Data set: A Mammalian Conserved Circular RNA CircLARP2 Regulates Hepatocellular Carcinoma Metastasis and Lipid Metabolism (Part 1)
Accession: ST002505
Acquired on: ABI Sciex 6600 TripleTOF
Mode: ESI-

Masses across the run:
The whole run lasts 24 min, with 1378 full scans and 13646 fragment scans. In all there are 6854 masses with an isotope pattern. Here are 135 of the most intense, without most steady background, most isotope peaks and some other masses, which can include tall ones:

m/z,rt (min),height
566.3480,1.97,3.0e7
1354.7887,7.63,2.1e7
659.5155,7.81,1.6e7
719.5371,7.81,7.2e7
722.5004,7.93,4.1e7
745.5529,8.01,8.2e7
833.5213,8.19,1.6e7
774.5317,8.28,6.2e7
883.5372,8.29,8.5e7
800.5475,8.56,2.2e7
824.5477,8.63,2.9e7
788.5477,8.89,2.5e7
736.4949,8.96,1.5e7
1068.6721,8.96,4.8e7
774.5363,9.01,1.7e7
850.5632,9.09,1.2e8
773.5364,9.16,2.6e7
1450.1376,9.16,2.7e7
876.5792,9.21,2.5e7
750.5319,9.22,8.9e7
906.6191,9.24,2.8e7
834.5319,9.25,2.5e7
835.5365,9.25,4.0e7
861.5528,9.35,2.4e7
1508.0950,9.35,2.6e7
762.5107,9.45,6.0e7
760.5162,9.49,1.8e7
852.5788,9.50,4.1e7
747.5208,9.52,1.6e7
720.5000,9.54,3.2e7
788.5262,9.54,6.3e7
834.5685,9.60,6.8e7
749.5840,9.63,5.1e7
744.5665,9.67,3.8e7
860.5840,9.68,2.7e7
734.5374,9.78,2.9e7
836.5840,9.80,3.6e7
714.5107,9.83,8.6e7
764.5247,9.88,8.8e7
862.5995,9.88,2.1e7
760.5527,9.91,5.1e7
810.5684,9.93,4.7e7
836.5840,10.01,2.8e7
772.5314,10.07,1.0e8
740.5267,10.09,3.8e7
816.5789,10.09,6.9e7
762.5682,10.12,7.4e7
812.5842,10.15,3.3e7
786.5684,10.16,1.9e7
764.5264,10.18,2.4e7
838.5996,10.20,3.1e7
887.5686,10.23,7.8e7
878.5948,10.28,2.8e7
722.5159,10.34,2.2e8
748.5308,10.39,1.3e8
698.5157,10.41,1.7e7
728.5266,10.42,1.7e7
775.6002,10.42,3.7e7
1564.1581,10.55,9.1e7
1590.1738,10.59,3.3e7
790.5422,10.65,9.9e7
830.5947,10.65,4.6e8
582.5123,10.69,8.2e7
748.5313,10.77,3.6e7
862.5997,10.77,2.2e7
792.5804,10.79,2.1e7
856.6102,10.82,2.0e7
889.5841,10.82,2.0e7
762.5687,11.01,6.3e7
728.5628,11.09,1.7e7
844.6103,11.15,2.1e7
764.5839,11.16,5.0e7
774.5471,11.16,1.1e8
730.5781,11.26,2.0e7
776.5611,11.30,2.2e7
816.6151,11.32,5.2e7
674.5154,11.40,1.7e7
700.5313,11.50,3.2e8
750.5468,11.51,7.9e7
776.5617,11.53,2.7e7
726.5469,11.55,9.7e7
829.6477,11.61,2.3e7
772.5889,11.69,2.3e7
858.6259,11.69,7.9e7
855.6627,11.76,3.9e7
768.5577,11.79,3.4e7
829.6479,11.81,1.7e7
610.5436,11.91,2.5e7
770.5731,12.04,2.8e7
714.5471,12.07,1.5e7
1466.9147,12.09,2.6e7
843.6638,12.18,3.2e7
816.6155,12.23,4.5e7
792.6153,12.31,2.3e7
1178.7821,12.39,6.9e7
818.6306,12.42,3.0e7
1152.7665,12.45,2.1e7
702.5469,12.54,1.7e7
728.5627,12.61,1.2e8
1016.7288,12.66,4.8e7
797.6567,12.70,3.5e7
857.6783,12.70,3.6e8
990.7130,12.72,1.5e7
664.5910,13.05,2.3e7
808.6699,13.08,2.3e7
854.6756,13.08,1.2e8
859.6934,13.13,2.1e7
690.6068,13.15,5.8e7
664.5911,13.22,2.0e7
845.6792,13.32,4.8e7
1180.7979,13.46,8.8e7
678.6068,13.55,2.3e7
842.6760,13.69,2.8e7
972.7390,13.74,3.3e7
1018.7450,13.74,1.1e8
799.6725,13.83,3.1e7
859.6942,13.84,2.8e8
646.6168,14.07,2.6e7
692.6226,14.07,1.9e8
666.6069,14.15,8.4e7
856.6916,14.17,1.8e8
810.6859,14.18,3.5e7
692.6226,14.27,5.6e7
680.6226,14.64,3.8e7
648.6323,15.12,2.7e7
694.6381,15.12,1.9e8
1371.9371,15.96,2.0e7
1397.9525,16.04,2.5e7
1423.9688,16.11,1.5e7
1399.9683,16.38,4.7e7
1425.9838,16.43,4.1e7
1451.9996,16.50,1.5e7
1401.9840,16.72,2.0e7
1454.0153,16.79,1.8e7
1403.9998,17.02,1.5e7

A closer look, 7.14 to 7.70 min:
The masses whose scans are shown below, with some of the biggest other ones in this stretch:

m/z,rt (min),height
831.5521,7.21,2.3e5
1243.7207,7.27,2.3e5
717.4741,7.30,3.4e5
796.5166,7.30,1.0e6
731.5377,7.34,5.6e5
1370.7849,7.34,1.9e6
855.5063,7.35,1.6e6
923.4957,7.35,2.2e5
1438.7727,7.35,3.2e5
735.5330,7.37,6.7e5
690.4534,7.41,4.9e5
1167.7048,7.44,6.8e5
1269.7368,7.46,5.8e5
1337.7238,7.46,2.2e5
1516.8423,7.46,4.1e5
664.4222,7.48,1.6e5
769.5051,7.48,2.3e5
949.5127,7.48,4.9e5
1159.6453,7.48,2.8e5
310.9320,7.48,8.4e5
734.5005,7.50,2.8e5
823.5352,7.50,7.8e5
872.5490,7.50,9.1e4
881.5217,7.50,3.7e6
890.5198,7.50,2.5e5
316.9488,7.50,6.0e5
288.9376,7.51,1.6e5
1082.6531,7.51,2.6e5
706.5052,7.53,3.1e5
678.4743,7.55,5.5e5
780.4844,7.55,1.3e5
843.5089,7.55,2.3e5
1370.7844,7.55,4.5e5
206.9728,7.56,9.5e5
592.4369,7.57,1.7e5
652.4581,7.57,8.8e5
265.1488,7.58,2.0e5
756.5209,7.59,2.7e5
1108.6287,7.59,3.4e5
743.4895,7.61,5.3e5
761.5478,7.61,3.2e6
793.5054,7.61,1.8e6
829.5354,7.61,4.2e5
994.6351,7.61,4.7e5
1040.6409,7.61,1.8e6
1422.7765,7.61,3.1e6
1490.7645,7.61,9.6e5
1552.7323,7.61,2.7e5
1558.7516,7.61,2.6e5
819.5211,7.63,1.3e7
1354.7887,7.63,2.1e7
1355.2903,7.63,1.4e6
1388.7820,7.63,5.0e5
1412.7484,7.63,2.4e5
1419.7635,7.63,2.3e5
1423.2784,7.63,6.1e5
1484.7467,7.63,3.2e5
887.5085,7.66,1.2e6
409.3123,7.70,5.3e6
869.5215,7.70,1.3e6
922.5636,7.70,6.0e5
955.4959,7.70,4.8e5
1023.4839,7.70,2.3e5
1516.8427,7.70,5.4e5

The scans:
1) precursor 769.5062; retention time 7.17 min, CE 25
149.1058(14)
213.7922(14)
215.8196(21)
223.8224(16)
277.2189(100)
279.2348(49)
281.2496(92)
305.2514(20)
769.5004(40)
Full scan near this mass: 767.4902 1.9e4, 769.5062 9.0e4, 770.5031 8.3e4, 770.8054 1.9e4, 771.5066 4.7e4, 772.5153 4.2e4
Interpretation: C42H74O10P-; most likely C42H75O10P as [M-H]-. No structure assigned. Class: Glycerophospholipids.
Peak formulas, by exact mass: 277.2189 C18H29O2-; 281.2496 C18H33O2-; 769.5004 precursor

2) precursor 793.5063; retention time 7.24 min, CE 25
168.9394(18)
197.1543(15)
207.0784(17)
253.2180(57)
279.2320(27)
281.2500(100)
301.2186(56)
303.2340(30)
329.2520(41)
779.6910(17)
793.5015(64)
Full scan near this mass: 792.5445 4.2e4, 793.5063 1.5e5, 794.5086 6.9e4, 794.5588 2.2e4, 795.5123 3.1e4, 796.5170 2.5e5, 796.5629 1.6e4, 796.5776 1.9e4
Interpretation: Composition C44H74O10P-; not identified further. Class: Glycerophospholipids.
Peak formulas, by exact mass: 253.2180 C16H29O2-; 281.2500 C18H33O2-; 301.2186 C20H29O2-; 303.2340 C20H31O2-; 793.5015 precursor

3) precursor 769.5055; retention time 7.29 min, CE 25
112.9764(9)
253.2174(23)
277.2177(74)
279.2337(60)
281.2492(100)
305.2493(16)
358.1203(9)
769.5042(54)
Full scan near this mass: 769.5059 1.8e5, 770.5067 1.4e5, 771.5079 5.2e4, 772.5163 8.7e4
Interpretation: C42H74O10P-; most likely C42H75O10P as [M-H]-. No structure assigned. Class: Glycerophospholipids.
Peak formulas, by exact mass: 253.2174 C16H29O2-; 277.2177 C18H29O2-; 279.2337 C18H31O2-; 281.2492 C18H33O2-; 305.2493 C20H33O2-; 769.5042 precursor

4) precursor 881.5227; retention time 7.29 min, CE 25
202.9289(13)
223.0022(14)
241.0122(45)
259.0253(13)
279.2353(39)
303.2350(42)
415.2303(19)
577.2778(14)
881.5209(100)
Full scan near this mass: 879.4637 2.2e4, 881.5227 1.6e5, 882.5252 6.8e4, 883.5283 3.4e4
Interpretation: Lipid: PI 18:2_20:4 (C47H79O13P, [M-H]-).
Peak formulas, by exact mass: 223.0022 C6H8O7P-; 241.0122 C6H10O8P-; 259.0253 C13H7O6-; 415.2303 C28H31O3-; 881.5209 precursor

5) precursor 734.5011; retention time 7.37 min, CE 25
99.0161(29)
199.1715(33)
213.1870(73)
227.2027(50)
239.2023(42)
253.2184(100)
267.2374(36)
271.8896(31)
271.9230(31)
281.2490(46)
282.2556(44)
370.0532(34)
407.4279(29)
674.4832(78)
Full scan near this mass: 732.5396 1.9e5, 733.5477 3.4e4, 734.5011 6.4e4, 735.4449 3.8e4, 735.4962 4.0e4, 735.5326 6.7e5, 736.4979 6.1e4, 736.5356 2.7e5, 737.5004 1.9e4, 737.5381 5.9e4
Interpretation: [M+HCOO]- of PC 29:1, C37H72NO8P.
Peak formulas, by exact mass: 199.1715 C12H23O2-; 213.1870 C13H25O2-; 227.2027 C14H27O2-; 239.2023 C15H27O2-; 253.2184 C16H29O2-; 281.2490 C18H33O2-; 407.4279 C28H55O-

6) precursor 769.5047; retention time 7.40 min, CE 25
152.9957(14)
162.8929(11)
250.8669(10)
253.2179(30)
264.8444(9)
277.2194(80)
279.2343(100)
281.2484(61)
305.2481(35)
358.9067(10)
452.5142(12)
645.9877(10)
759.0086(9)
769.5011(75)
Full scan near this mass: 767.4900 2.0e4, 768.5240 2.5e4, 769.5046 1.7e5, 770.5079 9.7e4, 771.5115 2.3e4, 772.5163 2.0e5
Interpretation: Lipid: PG 36:4 (C42H75O10P, [M-H]-).
Peak formulas, by exact mass: 152.9957 C3H6O5P-; 253.2179 C16H29O2-; 279.2343 C18H31O2-; 769.5011 precursor

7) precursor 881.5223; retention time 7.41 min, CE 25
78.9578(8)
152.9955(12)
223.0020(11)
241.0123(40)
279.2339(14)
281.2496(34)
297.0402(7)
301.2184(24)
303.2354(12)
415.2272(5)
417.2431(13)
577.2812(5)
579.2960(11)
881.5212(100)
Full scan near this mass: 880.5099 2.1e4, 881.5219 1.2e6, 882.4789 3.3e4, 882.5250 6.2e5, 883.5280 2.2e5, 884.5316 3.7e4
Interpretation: Lipid: PI 38:6 (C47H79O13P, [M-H]-). Only the total of carbons and double bonds is known.
Peak formulas, by exact mass: 152.9955 C3H6O5P-; 223.0020 C6H8O7P-; 241.0123 C6H10O8P-; 279.2339 C18H31O2-; 281.2496 C18H33O2-; 301.2184 C20H29O2-; 415.2272 C21H36O6P-; 417.2431 C21H38O6P-; 577.2812 C27H46O11P-; 579.2960 C27H48O11P-; 881.5212 precursor

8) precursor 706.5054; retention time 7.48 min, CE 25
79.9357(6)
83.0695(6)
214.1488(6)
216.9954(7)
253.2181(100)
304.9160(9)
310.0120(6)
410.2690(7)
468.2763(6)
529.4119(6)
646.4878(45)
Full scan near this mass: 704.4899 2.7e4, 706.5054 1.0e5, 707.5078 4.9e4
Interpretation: Likely the lipid PC O-28:1 (C36H72NO7P, [M+HCOO]-).
Peak formulas, by exact mass: 253.2181 C16H29O2-; 410.2690 C19H41NO6P-

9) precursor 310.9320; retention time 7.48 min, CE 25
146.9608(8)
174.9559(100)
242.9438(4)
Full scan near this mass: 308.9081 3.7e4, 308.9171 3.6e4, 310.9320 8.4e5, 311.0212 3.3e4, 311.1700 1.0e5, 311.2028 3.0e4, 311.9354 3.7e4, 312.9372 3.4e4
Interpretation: Reads as inorganic or metal-containing ion.

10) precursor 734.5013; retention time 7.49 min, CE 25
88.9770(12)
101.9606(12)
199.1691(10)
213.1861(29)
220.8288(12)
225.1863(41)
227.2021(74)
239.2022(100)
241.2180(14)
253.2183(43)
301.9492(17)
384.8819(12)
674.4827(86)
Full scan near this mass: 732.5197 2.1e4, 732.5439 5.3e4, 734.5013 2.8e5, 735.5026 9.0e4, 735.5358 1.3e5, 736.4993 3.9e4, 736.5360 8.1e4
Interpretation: [M+HCOO]- of PC 29:1, C37H72NO8P (rule-based lipid annotation).
Peak formulas, by exact mass: 213.1861 C13H25O2-; 225.1863 C14H25O2-; 227.2021 C14H27O2-; 239.2022 C15H27O2-; 241.2180 C15H29O2-; 253.2183 C16H29O2-

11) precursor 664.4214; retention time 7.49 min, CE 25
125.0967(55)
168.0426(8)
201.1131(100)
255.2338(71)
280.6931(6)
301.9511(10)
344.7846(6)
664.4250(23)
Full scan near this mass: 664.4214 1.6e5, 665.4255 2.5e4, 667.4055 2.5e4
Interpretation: C33H63NO10P-; most likely C33H64NO10P as [M-H]-. No structure assigned. Class: Glycerophospholipids.
Peak formulas, by exact mass: 125.0967 C8H13O-; 201.1131 C10H17O4-; 255.2338 C16H31O2-; 664.4250 precursor

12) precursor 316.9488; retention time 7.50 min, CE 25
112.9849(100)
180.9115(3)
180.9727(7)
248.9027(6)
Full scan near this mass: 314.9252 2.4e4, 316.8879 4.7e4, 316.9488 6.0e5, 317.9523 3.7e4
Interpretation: Reads as inorganic or metal-containing ion.

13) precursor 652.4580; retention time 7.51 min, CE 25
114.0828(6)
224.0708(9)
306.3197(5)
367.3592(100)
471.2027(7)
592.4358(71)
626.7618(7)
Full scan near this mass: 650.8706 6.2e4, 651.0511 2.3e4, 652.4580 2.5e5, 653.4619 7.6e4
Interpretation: [M+HCOO]- of LPC 24:0, C32H66NO7P (rule-based lipid annotation).
Peak formulas, by exact mass: 224.0708 C7H15NO5P-; 367.3592 C24H47O2-; 592.4358 C31H63NO7P- loss of C2H4O2

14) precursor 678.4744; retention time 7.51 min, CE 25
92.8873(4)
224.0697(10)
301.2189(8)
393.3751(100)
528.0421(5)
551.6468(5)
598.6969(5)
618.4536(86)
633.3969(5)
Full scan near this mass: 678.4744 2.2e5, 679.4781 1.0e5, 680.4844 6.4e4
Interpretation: Composition C35H69NO9P-; not identified further. Class: Glycerophospholipids.
Peak formulas, by exact mass: 224.0697 C7H15NO5P-; 301.2189 C20H29O2-; 393.3751 C26H49O2-; 618.4536 C33H65NO7P- loss of C2H4O2

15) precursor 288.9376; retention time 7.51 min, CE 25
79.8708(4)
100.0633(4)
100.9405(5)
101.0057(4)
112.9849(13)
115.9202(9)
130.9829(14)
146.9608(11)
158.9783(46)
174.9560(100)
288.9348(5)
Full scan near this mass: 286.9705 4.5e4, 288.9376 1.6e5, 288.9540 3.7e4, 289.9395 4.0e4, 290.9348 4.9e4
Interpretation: Reads as inorganic or metal-containing ion.

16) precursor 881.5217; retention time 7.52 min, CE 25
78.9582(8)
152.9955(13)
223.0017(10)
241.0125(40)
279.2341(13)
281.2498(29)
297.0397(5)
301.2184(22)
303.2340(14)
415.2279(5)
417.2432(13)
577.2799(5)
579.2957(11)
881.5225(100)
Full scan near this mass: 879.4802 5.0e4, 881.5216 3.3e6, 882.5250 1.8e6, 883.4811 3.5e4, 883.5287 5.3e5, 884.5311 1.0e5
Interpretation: phosphatidylinositol; PI 38:6; C47H79O13P; [M-H]-. Sum composition; the individual chains are not resolved.
Peak formulas, by exact mass: 152.9955 C3H6O5P-; 223.0017 C6H8O7P-; 241.0125 C6H10O8P-; 279.2341 C18H31O2-; 281.2498 C18H33O2-; 297.0397 C9H14O9P-; 301.2184 C20H29O2-; 303.2340 C20H31O2-; 415.2279 C21H36O6P-; 417.2432 C21H38O6P-; 577.2799 C27H46O11P-; 579.2957 C27H48O11P-; 881.5225 precursor

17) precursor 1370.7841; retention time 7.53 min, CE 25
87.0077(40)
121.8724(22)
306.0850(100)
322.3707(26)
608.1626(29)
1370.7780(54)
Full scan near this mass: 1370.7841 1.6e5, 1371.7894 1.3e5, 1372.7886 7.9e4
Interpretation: Tentatively CCCCCCCCCCCCCC=CC(O)C(COC1OC(CO)C(OC2OC(CO)C(OC3OC(CO)C(O)C(O)C3NC(C)=O)C(OC3(C(=O)O)CC(O)C(NC(=O)CO)C(C(O)C(O)CO)O3)C2O)C(O)C1O)NC(=O)CCCCCCCCCCCCCCC or a related isomer (C65H117N3O27, [M-H]-). Class: Sphingolipids. A better scan would help confirm this.
Ranked candidates for C65H117N3O27 [M-H]-: CCCCCCCCCCCCCC=CC(O)C(COC1OC(CO)C(OC2OC(CO)C(OC3OC(CO)C(O)C(O)C3NC(C)=O)C(OC3(C(=O)O)CC(O)C(NC(=O)CO)C(C(O)C(O)CO)O3)C2O)C(O)C1O)NC(=O)CCCCCCCCCCCCCCC (0.35); something else (0.65)
Peak formulas, by exact mass: 306.0850 C11H16NO9-; 1370.7780 precursor

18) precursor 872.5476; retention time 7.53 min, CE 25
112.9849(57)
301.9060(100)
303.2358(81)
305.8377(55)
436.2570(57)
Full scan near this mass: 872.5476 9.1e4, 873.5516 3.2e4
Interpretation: Best ion formula, uncertain: C49H79NO10P-. Some main peaks are unassigned, so the spectrum may be mixed.

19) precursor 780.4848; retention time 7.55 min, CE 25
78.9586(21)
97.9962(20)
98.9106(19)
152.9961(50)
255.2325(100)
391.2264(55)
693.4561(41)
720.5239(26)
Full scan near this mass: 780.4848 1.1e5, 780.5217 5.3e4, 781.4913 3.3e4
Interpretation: Composition C42H71NO10P-; not identified further.

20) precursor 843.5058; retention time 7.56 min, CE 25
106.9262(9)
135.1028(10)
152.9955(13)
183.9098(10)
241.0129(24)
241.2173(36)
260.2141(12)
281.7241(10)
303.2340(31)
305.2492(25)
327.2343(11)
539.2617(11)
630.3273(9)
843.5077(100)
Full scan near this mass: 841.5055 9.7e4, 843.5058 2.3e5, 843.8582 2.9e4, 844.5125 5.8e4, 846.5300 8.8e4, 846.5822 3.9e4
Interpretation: Lipid: PI 15:0_20:4 (C44H77O13P, [M-H]-).
Peak formulas, by exact mass: 135.1028 C6H15O3-; 152.9955 C3H6O5P-; 241.0129 C6H10O8P-; 241.2173 C15H29O2-; 303.2340 C20H31O2-; 305.2492 C20H33O2-; 327.2343 C22H31O2-; 843.5077 precursor

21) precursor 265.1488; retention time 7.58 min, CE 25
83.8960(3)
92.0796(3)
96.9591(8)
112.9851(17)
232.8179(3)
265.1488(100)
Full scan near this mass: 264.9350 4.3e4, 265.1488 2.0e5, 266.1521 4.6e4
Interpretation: Best ion formula, uncertain: C12H25O4S-. A better scan would help confirm this.

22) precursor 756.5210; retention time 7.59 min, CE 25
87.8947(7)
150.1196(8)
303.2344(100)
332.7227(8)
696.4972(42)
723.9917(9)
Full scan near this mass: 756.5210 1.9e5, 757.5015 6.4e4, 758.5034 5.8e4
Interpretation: Tentatively the lipid PE O-34:4 (C39H72NO7P, [M+CH3COO]-).
Peak formulas, by exact mass: 303.2344 C20H31O2-

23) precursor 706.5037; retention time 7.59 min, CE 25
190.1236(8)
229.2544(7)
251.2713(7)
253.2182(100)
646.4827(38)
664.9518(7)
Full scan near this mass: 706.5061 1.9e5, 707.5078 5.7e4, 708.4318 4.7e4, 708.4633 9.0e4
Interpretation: Composition C37H73NO9P-; not identified further. A better scan would help confirm this.
Peak formulas, by exact mass: 190.1236 C12H16NO-; 229.2544 C15H33O-; 253.2182 C16H29O2-; 646.4827 C35H69NO7P- loss of C2H4O2

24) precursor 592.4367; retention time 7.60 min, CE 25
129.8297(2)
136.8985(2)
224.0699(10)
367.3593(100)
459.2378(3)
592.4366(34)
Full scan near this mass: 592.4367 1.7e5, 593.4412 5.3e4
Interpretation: Comes out with scan 13, which has this ion among its fragments, so it may be a piece formed before the scan. Without that clue: Best ion formula, uncertain: C31H63NO7P-. Class: Glycerophospholipids.
Peak formulas, by exact mass: 224.0699 C7H15NO5P-; 367.3593 C24H47O2-; 592.4366 precursor

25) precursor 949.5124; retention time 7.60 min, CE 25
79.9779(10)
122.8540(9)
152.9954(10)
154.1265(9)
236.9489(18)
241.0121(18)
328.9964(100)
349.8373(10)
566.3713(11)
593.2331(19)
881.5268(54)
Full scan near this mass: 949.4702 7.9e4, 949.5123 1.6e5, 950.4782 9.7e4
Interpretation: This mass peaks at the same time as that of scan 4, and the two masses fit one molecule, C47H79O13P, as [M-H]- there and [M-H+HCOONa]- here. The ion is then C48H79NaO15P-.

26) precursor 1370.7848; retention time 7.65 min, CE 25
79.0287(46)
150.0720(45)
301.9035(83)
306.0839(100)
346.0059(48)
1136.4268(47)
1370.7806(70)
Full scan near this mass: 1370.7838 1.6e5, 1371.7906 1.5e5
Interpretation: Tentatively CCCCCCCCCCCCCC=CC(O)C(COC1OC(CO)C(OC2OC(CO)C(OC3OC(CO)C(O)C(O)C3NC(C)=O)C(OC3(C(=O)O)CC(O)C(NC(=O)CO)C(C(O)C(O)CO)O3)C2O)C(O)C1O)NC(=O)CCCCCCCCCCCCCCC or a related isomer (C65H117N3O27, [M-H]-). Class: Sphingolipids. A better scan would help confirm this.
Ranked candidates for C65H117N3O27 [M-H]-: CCCCCCCCCCCCCC=CC(O)C(COC1OC(CO)C(OC2OC(CO)C(OC3OC(CO)C(O)C(O)C3NC(C)=O)C(OC3(C(=O)O)CC(O)C(NC(=O)CO)C(C(O)C(O)CO)O3)C2O)C(O)C1O)NC(=O)CCCCCCCCCCCCCCC (0.35); something else (0.65)
Peak formulas, by exact mass: 306.0839 C11H16NO9-; 346.0059 C11H8NO12-; 1370.7806 precursor

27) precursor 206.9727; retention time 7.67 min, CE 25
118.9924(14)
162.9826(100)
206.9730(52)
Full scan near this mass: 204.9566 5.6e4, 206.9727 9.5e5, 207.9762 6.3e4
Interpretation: Reads as inorganic or metal-containing ion.

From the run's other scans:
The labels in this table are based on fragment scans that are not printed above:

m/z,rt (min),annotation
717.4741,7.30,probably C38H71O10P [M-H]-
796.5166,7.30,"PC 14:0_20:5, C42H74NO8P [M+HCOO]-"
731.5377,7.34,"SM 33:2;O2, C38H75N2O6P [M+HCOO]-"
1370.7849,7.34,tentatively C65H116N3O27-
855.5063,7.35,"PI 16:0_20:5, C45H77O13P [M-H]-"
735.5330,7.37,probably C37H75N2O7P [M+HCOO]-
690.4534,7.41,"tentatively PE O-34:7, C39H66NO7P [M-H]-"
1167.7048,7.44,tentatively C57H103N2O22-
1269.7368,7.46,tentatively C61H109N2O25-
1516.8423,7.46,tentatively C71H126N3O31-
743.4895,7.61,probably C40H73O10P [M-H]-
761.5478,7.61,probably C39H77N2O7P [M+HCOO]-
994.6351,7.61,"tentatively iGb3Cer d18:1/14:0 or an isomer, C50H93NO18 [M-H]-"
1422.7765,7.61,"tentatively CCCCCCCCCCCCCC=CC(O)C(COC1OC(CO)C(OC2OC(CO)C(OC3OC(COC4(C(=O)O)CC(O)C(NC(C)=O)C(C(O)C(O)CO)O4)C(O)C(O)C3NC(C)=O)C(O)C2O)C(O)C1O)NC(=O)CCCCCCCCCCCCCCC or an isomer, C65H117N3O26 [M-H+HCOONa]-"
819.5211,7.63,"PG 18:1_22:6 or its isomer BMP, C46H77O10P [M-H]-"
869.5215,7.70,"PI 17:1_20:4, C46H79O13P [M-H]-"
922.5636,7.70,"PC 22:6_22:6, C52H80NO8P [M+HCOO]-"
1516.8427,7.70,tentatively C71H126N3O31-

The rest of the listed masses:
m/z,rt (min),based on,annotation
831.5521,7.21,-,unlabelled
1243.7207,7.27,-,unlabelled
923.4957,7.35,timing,probably [M-H+HCOONa]- of the molecule that gives 855.5063 (PI 16:0_20:5)
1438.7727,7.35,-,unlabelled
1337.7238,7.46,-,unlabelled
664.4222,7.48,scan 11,probably C33H64NO10P [M-H]-
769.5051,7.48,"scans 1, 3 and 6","PG 36:4 or its isomer BMP, C42H75O10P [M-H]-"
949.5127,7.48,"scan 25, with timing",probably [M-H+HCOONa]- of the molecule that gives 881.5217 (PI 18:2_20:4)
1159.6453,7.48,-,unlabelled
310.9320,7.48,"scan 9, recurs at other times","probably an inorganic or metal-containing ion (perhaps background, or a peak's tail)"
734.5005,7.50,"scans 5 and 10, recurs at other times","PC 29:1, C37H72NO8P [M+HCOO]- (perhaps background, or a peak's tail)"
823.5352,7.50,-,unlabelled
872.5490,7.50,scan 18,tentatively C49H79NO10P- (the spectrum may be mixed)
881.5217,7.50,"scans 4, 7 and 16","PI 18:2_20:4, C47H79O13P [M-H]-"
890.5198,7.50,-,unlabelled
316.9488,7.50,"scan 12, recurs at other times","probably an inorganic or metal-containing ion (perhaps background, or a peak's tail)"
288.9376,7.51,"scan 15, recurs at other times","probably an inorganic or metal-containing ion (perhaps background, or a peak's tail)"
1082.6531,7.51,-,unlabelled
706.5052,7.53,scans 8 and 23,"likely PC O-28:1, C36H72NO7P [M+HCOO]-"
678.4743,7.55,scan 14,C35H69NO9P-
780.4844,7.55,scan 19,probably C42H71NO10P-
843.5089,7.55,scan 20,"PI 15:0_20:4, C44H77O13P [M-H]-"
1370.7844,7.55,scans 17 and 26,"tentatively CCCCCCCCCCCCCC=CC(O)C(COC1OC(CO)C(OC2OC(CO)C(OC3OC(CO)C(O)C(O)C3NC(C)=O)C(OC3(C(=O)O)CC(O)C(NC(=O)CO)C(C(O)C(O)CO)O3)C2O)C(O)C1O)NC(=O)CCCCCCCCCCCCCCC or an isomer, C65H117N3O27 [M-H]-"
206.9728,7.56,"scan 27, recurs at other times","probably an inorganic or metal-containing ion (perhaps background, or a peak's tail)"
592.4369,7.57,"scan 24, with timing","C31H63NO7P-, probably an in-source fragment of the molecule that gives 652.4581 (LPC 24:0)"
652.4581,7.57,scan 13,"LPC 24:0, C32H66NO7P [M+HCOO]-"
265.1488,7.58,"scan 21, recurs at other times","tentatively C12H25O4S- (perhaps background, or a peak's tail)"
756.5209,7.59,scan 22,"tentatively PE O-34:4, C39H72NO7P [M+CH3COO]-"
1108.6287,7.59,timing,probably [M+CF3COO]- of the molecule that gives 994.6351 (tentatively iGb3Cer d18:1/14:0 or an isomer)
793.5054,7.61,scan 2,C44H74O10P-
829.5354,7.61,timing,probably [M+HCOO+HCOONa]- of the molecule that gives 761.5478 (C39H77N2O7P)
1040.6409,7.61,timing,probably [M+HCOO]- of the molecule that gives 994.6351 (tentatively iGb3Cer d18:1/14:0 or an isomer)
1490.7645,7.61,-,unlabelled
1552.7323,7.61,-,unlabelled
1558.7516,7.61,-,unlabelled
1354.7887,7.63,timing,probably [M-H]- of the molecule that gives 1422.7765 (C65H117N3O26)
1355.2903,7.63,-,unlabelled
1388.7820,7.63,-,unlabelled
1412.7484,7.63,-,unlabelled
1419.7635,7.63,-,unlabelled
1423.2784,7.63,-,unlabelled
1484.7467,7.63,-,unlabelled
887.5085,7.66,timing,probably [M-H+HCOONa]- of the molecule that gives 819.5211 (PG 18:1_22:6 or its isomer BMP)
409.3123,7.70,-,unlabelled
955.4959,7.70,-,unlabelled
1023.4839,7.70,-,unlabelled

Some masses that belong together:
- At 7.35 min, 2 masses probably come from one molecule, PI 16:0_20:5 (C45H77O13P): 855.5063 [M-H]- and 923.4957 [M-H+HCOONa]-.
- At 7.50 min, 2 masses probably come from one molecule, PI 18:2_20:4 (C47H79O13P): 881.5217 [M-H]- and 949.5127 [M-H+HCOONa]-.
- At 7.57 min, 2 masses probably come from one molecule, LPC 24:0 (C32H66NO7P): 652.4581 [M+HCOO]- and 592.4369 fragment.
- At 7.61 min, 2 masses probably come from one molecule, tentatively CCCCCCCCCCCCCC=CC(O)C(COC1OC(CO)C(OC2OC(CO)C(OC3OC(COC4(C(=O)O)CC(O)C(NC(C)=O)C(C(O)C(O)CO)O4)C(O)C(O)C3NC(C)=O)C(O)C2O)C(O)C1O)NC(=O)CCCCCCCCCCCCCCC or an isomer (C65H117N3O26): 1422.7765 [M-H+HCOONa]- and 1354.7887 [M-H]-.
- At 7.61 min, 3 masses probably come from one molecule, tentatively iGb3Cer d18:1/14:0 or an isomer (C50H93NO18): 994.6351 [M-H]-, 1040.6409 [M+HCOO]- and 1108.6287 [M+CF3COO]-.
- At 7.61 min, 2 masses probably come from one molecule, C39H77N2O7P: 761.5478 [M+HCOO]- and 829.5354 [M+HCOO+HCOONa]-.
- At 7.63 min, 2 masses probably come from one molecule, PG 18:1_22:6 or its isomer BMP (C46H77O10P): 819.5211 [M-H]- and 887.5085 [M-H+HCOONa]-.